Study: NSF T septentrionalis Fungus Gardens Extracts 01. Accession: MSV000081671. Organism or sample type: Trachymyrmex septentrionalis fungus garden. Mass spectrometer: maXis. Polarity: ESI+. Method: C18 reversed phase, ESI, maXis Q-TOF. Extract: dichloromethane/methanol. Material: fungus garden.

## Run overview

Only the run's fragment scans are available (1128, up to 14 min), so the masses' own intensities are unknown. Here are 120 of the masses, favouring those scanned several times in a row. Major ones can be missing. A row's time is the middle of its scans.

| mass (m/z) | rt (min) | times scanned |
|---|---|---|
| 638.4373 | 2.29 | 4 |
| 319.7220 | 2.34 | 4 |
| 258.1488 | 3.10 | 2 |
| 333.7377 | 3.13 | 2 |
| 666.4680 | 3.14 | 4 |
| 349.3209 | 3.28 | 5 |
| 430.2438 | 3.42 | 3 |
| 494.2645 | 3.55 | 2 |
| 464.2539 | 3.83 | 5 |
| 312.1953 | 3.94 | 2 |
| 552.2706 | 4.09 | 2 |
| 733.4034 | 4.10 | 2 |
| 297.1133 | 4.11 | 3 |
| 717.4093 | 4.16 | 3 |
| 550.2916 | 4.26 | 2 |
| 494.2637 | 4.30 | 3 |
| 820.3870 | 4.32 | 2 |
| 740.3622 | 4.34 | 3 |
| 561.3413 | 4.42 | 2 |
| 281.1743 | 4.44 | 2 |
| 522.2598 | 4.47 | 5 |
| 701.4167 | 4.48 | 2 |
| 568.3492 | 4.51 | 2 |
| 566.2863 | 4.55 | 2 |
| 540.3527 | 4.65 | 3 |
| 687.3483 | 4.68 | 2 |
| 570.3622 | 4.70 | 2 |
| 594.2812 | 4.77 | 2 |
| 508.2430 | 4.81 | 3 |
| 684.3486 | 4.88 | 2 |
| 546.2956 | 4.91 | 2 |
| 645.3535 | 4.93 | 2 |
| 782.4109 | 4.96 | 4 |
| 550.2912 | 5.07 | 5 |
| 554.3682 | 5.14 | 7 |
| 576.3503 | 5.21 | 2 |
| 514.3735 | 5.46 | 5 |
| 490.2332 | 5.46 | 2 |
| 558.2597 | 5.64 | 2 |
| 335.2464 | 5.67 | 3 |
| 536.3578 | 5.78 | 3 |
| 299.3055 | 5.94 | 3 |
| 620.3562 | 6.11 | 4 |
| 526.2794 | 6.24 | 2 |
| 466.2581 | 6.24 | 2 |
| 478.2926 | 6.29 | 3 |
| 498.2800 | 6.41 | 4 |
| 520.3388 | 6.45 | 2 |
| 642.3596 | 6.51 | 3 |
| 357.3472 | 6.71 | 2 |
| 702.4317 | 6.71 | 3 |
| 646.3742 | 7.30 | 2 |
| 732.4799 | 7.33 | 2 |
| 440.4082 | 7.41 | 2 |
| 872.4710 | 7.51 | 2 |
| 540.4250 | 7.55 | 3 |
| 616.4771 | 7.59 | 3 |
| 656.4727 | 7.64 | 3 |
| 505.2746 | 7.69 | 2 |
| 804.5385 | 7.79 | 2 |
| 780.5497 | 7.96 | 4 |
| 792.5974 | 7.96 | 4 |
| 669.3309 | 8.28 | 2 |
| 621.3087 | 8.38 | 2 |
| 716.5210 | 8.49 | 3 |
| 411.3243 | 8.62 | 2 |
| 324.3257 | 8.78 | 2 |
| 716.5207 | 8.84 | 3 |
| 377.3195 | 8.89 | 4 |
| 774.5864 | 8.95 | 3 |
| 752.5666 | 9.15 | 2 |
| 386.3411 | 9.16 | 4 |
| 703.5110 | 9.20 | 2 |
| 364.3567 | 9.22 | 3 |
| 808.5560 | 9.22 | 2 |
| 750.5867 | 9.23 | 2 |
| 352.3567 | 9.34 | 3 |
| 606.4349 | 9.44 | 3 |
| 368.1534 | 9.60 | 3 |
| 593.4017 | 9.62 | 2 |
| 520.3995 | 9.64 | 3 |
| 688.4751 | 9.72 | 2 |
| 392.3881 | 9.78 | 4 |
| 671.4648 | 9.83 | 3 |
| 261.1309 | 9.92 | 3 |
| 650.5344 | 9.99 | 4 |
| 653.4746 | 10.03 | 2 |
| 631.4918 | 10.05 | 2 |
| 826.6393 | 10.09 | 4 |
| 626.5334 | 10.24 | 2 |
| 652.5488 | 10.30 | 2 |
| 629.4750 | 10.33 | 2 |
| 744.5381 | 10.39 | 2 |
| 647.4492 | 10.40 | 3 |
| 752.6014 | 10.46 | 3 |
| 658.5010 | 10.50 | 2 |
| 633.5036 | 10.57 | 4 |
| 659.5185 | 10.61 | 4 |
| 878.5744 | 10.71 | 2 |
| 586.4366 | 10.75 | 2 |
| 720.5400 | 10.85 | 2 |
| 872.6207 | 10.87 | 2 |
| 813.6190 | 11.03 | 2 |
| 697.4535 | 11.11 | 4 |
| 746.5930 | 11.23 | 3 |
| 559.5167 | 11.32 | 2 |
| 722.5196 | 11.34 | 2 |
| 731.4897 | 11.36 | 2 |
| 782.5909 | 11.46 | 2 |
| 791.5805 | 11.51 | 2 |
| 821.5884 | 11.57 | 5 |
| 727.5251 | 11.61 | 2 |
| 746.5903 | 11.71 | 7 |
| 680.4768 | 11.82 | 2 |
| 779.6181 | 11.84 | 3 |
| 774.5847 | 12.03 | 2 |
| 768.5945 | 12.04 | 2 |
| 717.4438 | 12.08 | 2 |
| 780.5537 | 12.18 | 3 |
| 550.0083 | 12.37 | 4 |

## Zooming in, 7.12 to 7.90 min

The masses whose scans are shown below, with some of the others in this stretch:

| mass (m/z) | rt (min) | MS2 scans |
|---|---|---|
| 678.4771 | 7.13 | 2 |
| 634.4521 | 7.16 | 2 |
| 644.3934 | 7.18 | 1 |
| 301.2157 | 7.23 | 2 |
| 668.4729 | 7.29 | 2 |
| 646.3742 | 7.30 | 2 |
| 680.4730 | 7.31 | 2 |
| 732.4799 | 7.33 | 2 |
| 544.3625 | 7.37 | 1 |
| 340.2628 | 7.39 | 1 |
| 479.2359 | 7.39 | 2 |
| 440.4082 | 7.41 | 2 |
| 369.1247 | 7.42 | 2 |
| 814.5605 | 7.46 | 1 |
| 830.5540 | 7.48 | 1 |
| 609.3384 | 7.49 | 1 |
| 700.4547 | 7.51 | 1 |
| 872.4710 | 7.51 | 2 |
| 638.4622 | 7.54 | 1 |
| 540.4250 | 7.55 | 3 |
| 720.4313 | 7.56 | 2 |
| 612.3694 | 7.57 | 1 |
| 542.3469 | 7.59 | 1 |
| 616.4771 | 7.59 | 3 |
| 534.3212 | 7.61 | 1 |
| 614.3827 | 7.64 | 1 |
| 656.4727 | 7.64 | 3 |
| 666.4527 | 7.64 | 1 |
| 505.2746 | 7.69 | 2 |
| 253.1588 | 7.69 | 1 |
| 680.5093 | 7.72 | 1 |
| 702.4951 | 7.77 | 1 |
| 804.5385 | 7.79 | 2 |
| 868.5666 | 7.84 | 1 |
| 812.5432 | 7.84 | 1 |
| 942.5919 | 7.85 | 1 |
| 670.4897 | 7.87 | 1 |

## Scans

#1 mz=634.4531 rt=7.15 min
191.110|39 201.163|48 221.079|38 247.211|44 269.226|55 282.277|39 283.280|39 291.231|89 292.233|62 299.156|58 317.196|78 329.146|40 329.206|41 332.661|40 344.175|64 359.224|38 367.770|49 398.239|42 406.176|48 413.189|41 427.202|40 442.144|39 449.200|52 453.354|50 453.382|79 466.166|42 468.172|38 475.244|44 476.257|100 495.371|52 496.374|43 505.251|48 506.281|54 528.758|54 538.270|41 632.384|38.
Tentative composition C33H64NO10+.

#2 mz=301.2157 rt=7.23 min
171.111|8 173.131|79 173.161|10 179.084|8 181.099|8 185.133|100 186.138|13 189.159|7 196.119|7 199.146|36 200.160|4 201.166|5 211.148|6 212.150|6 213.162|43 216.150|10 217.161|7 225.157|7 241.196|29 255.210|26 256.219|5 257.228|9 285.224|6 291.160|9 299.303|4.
Composition C20H29O2+; not identified further. A better scan would help confirm this.

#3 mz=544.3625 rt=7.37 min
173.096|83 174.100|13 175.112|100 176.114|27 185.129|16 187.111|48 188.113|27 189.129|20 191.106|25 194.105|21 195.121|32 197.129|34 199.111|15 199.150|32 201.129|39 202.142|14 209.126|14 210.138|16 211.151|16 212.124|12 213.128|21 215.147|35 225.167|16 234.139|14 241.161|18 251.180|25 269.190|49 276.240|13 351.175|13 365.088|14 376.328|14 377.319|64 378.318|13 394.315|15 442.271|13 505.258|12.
Tentative composition C32H50NO6+.

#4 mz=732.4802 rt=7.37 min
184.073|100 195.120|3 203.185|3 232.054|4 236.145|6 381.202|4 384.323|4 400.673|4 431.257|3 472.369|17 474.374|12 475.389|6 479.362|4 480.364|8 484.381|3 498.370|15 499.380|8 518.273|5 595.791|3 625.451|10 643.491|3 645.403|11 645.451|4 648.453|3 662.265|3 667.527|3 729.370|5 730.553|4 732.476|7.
Probably PS 32:2, C38H70NO10P, as [M+H]+. (p = 0.74).
Peaks: 732.476: C38H71NO10P+ precursor | 498.370: C28H53NO4P+ | 475.389: C27H56O4P+ | 184.073: C5H15NO4P+

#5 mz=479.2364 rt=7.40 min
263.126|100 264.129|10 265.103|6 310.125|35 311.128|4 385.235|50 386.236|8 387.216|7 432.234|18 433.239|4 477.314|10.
Tentative composition C22H36N2NaO8+. (p = 0.64).
Peaks: 385.235: C19H33N2O6+ (C3H3NaO2 lost) | 310.125: C13H21NNaO6+ (C9H15NO2 lost) | 263.126: C13H20NaO4+

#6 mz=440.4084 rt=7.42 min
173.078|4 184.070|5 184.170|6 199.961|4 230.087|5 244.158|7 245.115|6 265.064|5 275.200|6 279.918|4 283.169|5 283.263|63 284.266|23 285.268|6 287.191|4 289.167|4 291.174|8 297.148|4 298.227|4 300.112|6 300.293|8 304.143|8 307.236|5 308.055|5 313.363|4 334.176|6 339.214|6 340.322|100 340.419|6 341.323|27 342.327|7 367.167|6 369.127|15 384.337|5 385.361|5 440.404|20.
Tentative composition C27H54NO3+. (p = 0.75).
Peaks: 340.322: C21H42NO2+ (C6H12O lost) | 283.263: C18H35O2+ (C9H19NO lost) | 184.170: C11H22NO+

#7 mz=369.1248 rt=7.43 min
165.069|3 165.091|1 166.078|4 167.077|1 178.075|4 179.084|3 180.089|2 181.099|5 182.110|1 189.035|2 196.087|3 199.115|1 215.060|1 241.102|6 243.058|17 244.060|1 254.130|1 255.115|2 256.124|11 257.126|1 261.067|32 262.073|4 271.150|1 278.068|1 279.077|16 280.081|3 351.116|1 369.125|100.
Composition C21H22O4P+; not identified further. (p = 1.00). Likely class: Organic phosphoric acids and derivatives.
Peaks: 369.125: C21H22O4P+ precursor | 279.077: C14H16O4P+ (C7H6 lost) | 261.067: C14H14O3P+ (C7H8O lost) | 256.124: C20H16+• | 241.102: C19H13+ | 166.078: C13H10+• | 165.069: C13H9+

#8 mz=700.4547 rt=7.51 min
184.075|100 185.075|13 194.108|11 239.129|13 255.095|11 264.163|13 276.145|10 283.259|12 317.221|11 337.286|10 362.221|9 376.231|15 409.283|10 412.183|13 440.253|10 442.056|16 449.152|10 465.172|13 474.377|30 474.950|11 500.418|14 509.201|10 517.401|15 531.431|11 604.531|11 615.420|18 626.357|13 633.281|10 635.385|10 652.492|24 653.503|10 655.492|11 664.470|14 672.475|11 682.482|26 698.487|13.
A weak lead: PS O-31:4, C37H66NO9P, [M+H]+. (p = 0.57).
Peaks: 626.357: C33H55O9P+• | 474.377: C26H52NO6+ | 409.283: C23H39NO5+• | 337.286: C18H42O3P+ | 239.129: C16H17NO+• | 194.108: C15H14+• | 184.075: C12H10NO+

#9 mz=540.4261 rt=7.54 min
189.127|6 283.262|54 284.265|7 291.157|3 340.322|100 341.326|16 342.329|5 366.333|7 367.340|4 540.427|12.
Likely formula C31H57NO6 ([M+H]+, ion C31H58NO6+). (p = 0.77). Likely class: Fatty Acyls.
Peaks: 540.427: C31H58NO6+ precursor | 340.322: C21H42NO2+ | 283.262: C18H35O2+ | 189.127: C13H17O+
Ranked candidates for C31H57NO6 [M+H]+: CCCCCCCCCCCCCCCC(=O)OCCN1C(C)(C)CC(OC(=O)CCC(=O)O)CC1(C)C (in silico), p=0.23 | not listed, p=0.77

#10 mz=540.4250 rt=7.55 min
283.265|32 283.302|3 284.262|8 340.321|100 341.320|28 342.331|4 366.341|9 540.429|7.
Tentative composition C31H58NO6+. A better scan would help confirm this. (p = 0.79).
Peaks: 540.429: C31H58NO6+ precursor | 340.321: C21H42NO2+

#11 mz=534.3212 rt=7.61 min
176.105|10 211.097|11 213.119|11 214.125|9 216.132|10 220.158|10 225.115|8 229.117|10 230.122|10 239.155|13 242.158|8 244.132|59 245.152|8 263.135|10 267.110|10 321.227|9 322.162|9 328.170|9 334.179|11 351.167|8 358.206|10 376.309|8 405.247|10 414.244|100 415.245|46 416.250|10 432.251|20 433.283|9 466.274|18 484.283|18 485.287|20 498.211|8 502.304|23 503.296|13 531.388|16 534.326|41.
Tentative composition C33H44NO5+. (p = 0.55).
Peaks: 534.326: C33H44NO5+ precursor | 484.283: C32H38NO3+ | 466.274: C32H36NO2+ | 432.251: C28H34NO3+ (C5H10O2 lost) | 414.244: C28H32NO2+ (C5H12O3 lost) | 334.179: C22H24NO2+ | 328.170: C23H22NO+ | 267.110: C13H17NO5+• | 244.132: C15H18NO2+ | 211.097: C11H15O4+
Ranked candidates for C33H43NO5 [M+H]+: Pyrrospirone D, COC12Cc3ccc(cc3)OC3C4C5C(=O)C(CC(O)C5(C)C=C(C)C4C4(C)CC(C)CC(C)C34)(C1)C(=O)N2, p=0.05 | Pyrrospirone P, COC1C2=C3OC(C)C4(C)C=C(C)C5C(C(Oc6ccc(cc6)CC1(O)NC2=O)C1C(C)CC(C)CC51C)C34, p=0.05 | not listed, p=0.90

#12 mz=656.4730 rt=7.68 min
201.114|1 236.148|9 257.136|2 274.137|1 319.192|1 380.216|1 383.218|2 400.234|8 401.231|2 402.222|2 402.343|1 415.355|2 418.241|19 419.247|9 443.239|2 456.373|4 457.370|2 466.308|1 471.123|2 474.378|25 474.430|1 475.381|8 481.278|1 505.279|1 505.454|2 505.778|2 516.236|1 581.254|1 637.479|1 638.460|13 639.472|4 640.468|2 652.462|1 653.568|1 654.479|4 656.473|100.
Tentative composition C36H66NO9+. (p = 0.59).
Peaks: 656.473: C36H66NO9+ precursor | 639.472: C36H65NO8+• | 638.460: C36H64NO8+ (H2O lost) | 474.430: C31H56NO2+ (C5H10O7 lost) | 474.378: C26H52NO6+ (C10H14O3 lost) | 400.234: C20H34NO7+ | 236.148: C10H22NO5+

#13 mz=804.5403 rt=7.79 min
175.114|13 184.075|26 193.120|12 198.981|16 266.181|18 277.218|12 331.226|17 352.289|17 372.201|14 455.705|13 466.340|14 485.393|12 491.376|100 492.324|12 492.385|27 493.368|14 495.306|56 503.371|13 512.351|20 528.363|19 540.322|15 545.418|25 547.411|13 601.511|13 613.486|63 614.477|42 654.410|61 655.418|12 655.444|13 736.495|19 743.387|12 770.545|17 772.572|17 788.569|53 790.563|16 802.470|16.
Tentative composition C42H79NO11P+. A better scan would help confirm this.

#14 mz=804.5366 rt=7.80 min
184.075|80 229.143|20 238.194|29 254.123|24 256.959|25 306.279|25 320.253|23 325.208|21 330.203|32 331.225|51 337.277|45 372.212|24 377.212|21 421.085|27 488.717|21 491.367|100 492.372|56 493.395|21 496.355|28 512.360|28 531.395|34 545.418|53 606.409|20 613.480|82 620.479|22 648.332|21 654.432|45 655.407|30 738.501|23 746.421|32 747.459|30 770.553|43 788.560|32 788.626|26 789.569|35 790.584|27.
Tentative composition C42H79NO11P+. A better scan would help confirm this. (p = 0.76).
Peaks: 654.432: C32H65NO10P+ (C10H14O lost) | 620.479: C37H67NO4P+ (C5H12O7 lost) | 545.418: C34H57O5+ | 512.360: C28H50NO7+ | 496.355: C28H51NO4P+ | 492.372: C30H53O3P+• | 377.212: C25H29O3+ | 337.277: C24H35N+• | 331.225: C21H31O3+ | 330.203: C13H33NO6P+ | 306.279: C20H36NO+ | 254.123: C9H20NO7+ | 229.143: C12H21O4+ | 184.075: C12H10NO+

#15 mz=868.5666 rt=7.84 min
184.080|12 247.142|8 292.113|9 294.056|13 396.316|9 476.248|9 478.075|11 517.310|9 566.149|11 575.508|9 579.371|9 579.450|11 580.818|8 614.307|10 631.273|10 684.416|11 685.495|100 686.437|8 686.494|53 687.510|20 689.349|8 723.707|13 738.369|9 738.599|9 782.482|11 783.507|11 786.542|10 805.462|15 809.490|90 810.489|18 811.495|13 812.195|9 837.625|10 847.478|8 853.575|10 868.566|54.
Tentative composition C45H84NNaO11P+. A better scan would help confirm this. (p = 0.72).
Peaks: 868.566: C45H84NNaO11P+ precursor | 810.489: C41H74NNaO11P+ (C4H10 lost) | 809.490: C42H75NaO11P+ (C3H9N lost) | 614.307: C28H50NNaO10P+ | 579.450: C33H65NaO4P+

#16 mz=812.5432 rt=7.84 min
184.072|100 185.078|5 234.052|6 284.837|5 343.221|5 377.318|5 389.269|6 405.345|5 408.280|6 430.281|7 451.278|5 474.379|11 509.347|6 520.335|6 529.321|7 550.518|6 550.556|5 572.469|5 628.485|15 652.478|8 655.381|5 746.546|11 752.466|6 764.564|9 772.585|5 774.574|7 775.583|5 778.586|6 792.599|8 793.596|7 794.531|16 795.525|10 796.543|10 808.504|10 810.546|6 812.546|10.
A weak lead: PC 36:5;O2, C44H78NO10P, [M+H]+. (p = 0.63).
Peaks: 812.546: C44H79NO10P+ precursor | 794.531: C44H77NO9P+ (H2O lost) | 628.485: C39H67NO3P+ (C5H12O7 lost) | 572.469: C36H62NO4+ | 550.556: C36H72NO2+ | 550.518: C35H68NO3+ | 509.347: C29H49O7+ | 474.379: C26H52NO6+ | 430.281: C22H40NO7+ | 389.269: C24H37O4+ | 377.318: C21H46O3P+ | 234.052: C8H13NO5P+ | 184.072: C5H15NO4P+

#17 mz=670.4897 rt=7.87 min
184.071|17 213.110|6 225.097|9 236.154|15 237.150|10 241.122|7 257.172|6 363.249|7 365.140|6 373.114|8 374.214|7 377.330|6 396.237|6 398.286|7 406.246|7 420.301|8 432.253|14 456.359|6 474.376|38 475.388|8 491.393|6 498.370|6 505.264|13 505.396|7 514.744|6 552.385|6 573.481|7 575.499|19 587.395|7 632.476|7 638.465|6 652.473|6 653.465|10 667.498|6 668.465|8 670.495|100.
Precursor loses NH3 to 653.465, CH4O to 638.465.

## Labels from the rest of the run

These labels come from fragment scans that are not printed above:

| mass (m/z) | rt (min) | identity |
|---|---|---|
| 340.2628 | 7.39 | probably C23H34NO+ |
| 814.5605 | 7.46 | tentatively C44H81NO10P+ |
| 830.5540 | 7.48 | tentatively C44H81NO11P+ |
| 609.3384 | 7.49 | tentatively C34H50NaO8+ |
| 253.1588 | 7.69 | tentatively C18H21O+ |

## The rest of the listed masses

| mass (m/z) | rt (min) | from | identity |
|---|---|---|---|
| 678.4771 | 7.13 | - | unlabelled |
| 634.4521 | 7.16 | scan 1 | tentatively C33H64NO10+ |
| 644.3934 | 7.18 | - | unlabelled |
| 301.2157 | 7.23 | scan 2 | probably C20H29O2+ |
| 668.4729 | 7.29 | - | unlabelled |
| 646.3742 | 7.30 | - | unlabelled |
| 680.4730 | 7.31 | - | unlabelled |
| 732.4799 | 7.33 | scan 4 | likely PS 32:2, C38H70NO10P [M+H]+ |
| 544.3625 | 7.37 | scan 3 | tentatively C32H50NO6+ |
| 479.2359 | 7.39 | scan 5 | tentatively C22H36N2NaO8+ |
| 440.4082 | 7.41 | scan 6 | tentatively C27H54NO3+ |
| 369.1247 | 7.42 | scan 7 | C21H22O4P+ |
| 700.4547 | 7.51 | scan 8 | tentatively PS O-31:4, C37H66NO9P [M+H]+ |
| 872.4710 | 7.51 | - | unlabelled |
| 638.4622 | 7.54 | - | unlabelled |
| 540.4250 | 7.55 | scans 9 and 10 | probably C31H57NO6 [M+H]+ |
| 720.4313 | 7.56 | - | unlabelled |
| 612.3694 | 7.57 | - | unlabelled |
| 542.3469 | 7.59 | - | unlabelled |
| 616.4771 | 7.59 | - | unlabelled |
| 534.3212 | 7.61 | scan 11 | tentatively C33H44NO5+ |
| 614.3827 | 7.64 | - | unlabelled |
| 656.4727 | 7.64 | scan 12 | tentatively C36H66NO9+ |
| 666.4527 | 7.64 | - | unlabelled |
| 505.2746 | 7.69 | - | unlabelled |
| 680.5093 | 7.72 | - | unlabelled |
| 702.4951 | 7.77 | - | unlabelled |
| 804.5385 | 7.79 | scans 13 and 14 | tentatively C42H79NO11P+ |
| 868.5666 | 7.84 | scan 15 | tentatively C45H84NNaO11P+ |
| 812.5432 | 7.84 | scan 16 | tentatively PC 36:5;O2, C44H78NO10P [M+H]+ |
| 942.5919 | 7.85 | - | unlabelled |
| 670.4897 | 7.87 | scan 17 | unlabelled |